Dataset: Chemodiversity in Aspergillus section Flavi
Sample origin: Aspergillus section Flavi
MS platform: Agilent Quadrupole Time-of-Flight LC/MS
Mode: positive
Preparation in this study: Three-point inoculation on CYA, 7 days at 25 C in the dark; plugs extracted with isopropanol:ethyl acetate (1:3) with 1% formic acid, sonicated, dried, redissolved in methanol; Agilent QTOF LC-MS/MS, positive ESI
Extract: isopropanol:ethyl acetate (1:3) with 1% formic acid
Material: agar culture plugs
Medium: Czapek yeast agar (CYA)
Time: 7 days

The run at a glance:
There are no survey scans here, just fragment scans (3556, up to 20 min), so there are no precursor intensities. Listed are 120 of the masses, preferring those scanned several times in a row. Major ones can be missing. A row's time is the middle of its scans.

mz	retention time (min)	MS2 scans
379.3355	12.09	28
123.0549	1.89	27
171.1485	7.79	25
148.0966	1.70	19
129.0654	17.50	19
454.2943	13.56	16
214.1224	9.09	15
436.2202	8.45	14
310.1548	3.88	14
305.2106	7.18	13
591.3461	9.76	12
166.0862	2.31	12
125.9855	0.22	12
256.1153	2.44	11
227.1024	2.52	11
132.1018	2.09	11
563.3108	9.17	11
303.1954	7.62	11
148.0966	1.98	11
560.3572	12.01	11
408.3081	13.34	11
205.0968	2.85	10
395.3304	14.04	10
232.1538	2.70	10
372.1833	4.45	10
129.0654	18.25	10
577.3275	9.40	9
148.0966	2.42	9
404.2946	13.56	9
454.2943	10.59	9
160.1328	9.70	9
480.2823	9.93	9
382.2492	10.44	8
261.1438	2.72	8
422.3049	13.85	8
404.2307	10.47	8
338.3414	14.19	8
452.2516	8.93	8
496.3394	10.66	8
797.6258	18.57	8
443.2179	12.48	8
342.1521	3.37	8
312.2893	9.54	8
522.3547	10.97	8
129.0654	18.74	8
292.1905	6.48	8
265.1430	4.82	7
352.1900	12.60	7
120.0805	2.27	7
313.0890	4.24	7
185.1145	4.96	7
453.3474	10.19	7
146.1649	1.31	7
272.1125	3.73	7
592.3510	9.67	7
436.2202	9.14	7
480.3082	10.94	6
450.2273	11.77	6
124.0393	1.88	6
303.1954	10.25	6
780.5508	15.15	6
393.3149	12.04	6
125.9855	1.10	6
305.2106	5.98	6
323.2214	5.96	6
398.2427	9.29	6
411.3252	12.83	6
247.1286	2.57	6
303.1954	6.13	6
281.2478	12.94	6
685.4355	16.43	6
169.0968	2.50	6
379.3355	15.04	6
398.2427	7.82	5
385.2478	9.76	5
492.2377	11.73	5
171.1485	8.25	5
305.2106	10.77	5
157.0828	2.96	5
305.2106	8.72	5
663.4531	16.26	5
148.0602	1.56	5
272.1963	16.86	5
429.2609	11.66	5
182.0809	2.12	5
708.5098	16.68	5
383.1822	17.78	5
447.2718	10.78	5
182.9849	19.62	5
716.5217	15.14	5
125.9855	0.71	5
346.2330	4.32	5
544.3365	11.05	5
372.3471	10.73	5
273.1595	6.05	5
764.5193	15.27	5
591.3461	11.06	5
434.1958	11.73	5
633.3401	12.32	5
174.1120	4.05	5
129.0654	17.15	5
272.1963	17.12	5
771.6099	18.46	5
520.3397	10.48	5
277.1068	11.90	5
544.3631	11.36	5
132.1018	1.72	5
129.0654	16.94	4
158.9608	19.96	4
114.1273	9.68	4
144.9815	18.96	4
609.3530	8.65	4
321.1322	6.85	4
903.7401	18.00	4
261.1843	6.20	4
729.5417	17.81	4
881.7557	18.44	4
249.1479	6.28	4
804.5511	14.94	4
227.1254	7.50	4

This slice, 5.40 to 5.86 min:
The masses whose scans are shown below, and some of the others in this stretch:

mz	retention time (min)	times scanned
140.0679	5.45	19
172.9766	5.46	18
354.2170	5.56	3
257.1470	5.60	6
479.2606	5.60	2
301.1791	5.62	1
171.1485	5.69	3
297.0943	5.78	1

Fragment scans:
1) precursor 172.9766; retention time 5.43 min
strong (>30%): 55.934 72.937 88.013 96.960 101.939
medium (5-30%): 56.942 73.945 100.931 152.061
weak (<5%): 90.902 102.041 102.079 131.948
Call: Likely inorganic or metal-containing ion.

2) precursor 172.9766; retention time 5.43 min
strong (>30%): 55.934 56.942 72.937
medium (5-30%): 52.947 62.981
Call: Likely inorganic or metal-containing ion.

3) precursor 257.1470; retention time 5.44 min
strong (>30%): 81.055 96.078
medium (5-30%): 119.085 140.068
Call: Ion formula probably C10H22N2NaO4+.
Peak formulas, by exact mass:
96.078 C4H11NNa+
119.085 C9H11+
140.068 C5H11NNaO2+

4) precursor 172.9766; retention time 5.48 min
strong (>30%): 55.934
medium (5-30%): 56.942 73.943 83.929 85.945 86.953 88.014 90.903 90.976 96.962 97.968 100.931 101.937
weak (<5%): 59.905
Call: Likely inorganic or metal-containing ion.

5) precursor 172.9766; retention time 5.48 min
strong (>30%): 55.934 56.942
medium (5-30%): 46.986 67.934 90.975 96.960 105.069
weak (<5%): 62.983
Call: Likely inorganic or metal-containing ion.

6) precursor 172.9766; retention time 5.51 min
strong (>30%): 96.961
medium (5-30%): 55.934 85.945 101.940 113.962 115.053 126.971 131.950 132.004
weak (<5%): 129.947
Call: Likely inorganic or metal-containing ion.

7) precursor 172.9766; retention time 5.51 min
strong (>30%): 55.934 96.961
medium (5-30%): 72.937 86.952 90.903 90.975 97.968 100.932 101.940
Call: Likely inorganic or metal-containing ion.

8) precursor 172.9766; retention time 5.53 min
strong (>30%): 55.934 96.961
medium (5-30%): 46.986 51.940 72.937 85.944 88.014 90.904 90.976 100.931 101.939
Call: Likely inorganic or metal-containing ion.

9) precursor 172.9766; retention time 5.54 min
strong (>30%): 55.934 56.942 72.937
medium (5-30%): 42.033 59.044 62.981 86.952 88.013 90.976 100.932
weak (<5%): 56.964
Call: Likely inorganic or metal-containing ion.

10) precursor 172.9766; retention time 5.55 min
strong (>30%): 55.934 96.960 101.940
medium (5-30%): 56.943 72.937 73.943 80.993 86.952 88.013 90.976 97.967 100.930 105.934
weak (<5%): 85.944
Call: Likely inorganic or metal-containing ion.

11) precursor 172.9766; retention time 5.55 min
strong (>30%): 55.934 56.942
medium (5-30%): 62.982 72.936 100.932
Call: Likely inorganic or metal-containing ion.

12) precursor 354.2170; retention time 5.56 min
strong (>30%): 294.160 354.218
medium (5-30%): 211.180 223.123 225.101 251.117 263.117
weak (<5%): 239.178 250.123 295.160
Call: Ion C21H28N3O2+, likely [M+H]+ of C21H27N3O2; structure open. Likely class: Ergoline and derivatives.
Peak formulas, by exact mass:
211.180 C12H23N2O+
223.123 C15H15N2+
225.101 C14H13N2O+
239.178 C18H23+
251.117 C16H15N2O+
294.160 C18H20N3O+
354.218 precursor
Possible structures for C21H27N3O2 [M+H]+ (probability):
CC(C)OC(C)NC(=O)C1C=C2c3cccc4[nH]cc(c34)CC2N(C)C1 (in silico), p=21%
not listed, p=79%

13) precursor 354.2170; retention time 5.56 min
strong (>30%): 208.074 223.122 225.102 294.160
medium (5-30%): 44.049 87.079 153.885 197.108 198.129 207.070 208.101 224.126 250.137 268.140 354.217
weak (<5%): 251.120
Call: Ion C21H28N3O2+, likely [M+H]+ of C21H27N3O2; structure open.
Peak formulas, by exact mass:
44.049 C2H6N+
208.074 C14H10NO+
223.122 C15H15N2+
225.102 C14H13N2O+
294.160 C18H20N3O+
354.217 precursor
Possible structures for C21H27N3O2 [M+H]+ (probability):
CC(C)OC(C)NC(=O)C1C=C2c3cccc4[nH]cc(c34)CC2N(C)C1 (in silico), p=12%
CCCOC(C)NC(=O)C1C=C2c3cccc4[nH]cc(c34)CC2N(C)C1 (in silico), p=6%
not listed, p=82%

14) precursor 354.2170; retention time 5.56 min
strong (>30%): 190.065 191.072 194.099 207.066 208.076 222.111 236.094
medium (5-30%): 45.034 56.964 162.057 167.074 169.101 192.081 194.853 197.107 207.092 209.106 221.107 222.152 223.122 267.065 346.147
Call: Ion C21H28N3O2+, likely [M+H]+ of C21H27N3O2; structure open.
Peak formulas, by exact mass:
45.034 C2H5O+
169.101 C13H13+
190.065 C14H8N+
191.072 C14H9N+•
192.081 C14H10N+
197.107 C13H13N2+
208.076 C14H10NO+
209.106 C14H13N2+
221.107 C15H13N2+
223.122 C15H15N2+
236.094 C15H12N2O+•
Possible structures for C21H27N3O2 [M+H]+ (probability):
CCCN1CC(C(=O)NC(C)CO)C=C2c3cccc4[nH]cc(c34)CC21, p=14%
CCC(C)NC(=O)C1C=C2c3cccc4[nH]cc(c34)CC2N(CCO)C1, p=14%
methysergide, CCC(CO)NC(=O)C1C=C2c3cccc4c3c(cn4C)CC2N(C)C1, p=11%
not listed, p=61%

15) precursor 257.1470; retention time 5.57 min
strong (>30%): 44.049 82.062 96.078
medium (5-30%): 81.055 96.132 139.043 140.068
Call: Ion formula probably C10H22N2NaO4+.
Peak formulas, by exact mass:
44.049 C2H6N+
82.062 C3H9NNa+
96.078 C4H11NNa+
140.068 C5H11NNaO2+

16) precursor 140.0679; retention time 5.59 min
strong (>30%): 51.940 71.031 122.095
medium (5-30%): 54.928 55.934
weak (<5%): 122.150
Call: Ion formula probably C5H11NNaO2+. A better scan would help confirm this. Much of the strong signal is not assigned to this ion.

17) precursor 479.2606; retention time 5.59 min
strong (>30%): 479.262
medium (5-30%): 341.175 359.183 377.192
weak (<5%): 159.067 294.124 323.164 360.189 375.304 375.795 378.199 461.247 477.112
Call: Ion C24H40NaO8+, likely [M+Na]+ of C24H40O8; structure open. Likely class: Fatty Acyls.
Peak formulas, by exact mass:
323.164 C21H23O3+
341.175 C21H25O4+
377.192 C19H30NaO6+
378.199 C19H31NaO6+•
479.262 precursor
Possible structures for C24H40O8 [M+Na]+ (probability):
CCC(C)C(=O)OC1CC(C)C(O)C2(O)C=CC(C)C(CCC(O)CC(O)CC(=O)O)C12 (in silico), p=6%
CCC(C)C(=O)OC1CC(C)C(O)C2=CC(O)C(C)C(CCC(O)CC(O)CC(=O)O)C21 (in silico), p=5%
not listed, p=89%

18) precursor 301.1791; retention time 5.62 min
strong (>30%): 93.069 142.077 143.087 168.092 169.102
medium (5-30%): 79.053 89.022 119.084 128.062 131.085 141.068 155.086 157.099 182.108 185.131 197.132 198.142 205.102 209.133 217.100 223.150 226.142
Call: Ion formula C19H25O3+; adduct and structure open.

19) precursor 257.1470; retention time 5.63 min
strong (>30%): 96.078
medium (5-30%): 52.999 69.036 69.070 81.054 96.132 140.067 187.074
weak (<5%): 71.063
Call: Ion formula probably C10H22N2NaO4+. A better scan would help confirm this.
Peak formulas, by exact mass:
52.999 CH2NaO+
69.070 C5H9+
96.078 C4H11NNa+

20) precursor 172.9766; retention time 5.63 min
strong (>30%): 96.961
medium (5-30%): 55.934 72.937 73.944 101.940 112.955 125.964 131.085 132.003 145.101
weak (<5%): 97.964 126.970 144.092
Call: Likely inorganic or metal-containing ion.

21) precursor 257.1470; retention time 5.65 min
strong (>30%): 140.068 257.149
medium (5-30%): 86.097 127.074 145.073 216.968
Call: Ion formula probably C10H22N2NaO4+.
Peak formulas, by exact mass:
86.097 C5H12N+
127.074 C7H11O2+
140.068 C5H11NNaO2+
257.149 precursor

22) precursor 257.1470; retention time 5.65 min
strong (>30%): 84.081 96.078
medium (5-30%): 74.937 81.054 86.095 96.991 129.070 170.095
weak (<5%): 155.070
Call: Ion formula probably C10H22N2NaO4+. A better scan would help confirm this.
Peak formulas, by exact mass:
84.081 C5H10N+
96.078 C4H11NNa+
96.991 C4HO3+
129.070 C10H9+
155.070 C8H11O3+

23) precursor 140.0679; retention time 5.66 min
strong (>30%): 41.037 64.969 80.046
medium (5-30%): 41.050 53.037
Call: Ion C5H11NNaO2+, likely [M+Na]+ of C5H11NO2; structure open. A better scan would help confirm this.
Peak formulas, by exact mass:
41.037 C3H5+
80.046 C3H7NNa+
Possible structures for C5H11NO2 [M+Na]+ (probability):
Isovaline, CCC(C)(N)C(=O)O, p=16%
VALINE, CC(C)C(N)C(=O)O, p=4%
Amyl nitrite, CC(C)CCON=O, p=4%
not listed, p=76%

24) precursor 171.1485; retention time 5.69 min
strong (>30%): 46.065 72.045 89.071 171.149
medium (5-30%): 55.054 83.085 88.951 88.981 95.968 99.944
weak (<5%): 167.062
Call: [M+H]+ of C9H18N2O: 3-Cyclohexyl-1,1-dimethylurea, CN(C)C(=O)NC1CCCCC1, or an isomer much like it. Likely class: Organic carbonic acids and derivatives.
Peak formulas, by exact mass:
46.065 C2H8N+
55.054 C4H7+
72.045 C3H6NO+
83.085 C6H11+
89.071 C3H9N2O+
171.149 precursor
Possible structures for C9H18N2O [M+H]+ (probability):
3-Cyclohexyl-1,1-dimethylurea, CN(C)C(=O)NC1CCCCC1, p=45%
not listed, p=55%

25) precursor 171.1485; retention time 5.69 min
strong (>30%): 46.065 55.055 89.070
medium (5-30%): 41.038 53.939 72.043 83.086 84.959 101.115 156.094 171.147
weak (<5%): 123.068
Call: Ion C9H19N2O+, likely [M+H]+ of C9H18N2O; structure open.
Peak formulas, by exact mass:
41.038 C3H5+
46.065 C2H8N+
55.055 C4H7+
83.086 C6H11+
89.070 C3H9N2O+
171.147 precursor
Possible structures for C9H18N2O [M+H]+ (probability):
3-Cyclohexyl-1,1-dimethylurea, CN(C)C(=O)NC1CCCCC1, p=22%
not listed, p=78%

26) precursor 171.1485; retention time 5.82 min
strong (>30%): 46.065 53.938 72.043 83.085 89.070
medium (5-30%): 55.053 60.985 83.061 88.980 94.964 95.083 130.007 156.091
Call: Ion C9H19N2O+, likely [M+H]+ of C9H18N2O; structure open. A better scan would help confirm this.
Peak formulas, by exact mass:
46.065 C2H8N+
72.043 C3H6NO+
83.061 C4H7N2+
83.085 C6H11+
89.070 C3H9N2O+
Possible structures for C9H18N2O [M+H]+ (probability):
3-Cyclohexyl-1,1-dimethylurea, CN(C)C(=O)NC1CCCCC1, p=35%
not listed, p=65%

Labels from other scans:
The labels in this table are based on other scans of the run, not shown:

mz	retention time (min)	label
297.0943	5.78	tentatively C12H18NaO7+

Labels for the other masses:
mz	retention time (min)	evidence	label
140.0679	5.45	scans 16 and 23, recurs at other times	probably C5H11NO2 [M+Na]+ (perhaps background, or a peak's tail)
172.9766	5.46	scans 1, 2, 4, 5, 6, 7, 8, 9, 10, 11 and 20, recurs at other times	probably an inorganic or metal-containing ion (perhaps background, or a peak's tail)
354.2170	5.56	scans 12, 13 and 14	probably C21H27N3O2 [M+H]+
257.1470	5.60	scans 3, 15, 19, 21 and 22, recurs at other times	tentatively C10H22N2NaO4+ (perhaps background, or a peak's tail)
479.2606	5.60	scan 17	probably C24H40O8 [M+Na]+
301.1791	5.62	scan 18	probably C19H25O3+
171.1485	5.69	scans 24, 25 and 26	3-Cyclohexyl-1,1-dimethylurea or an isomer, C9H18N2O [M+H]+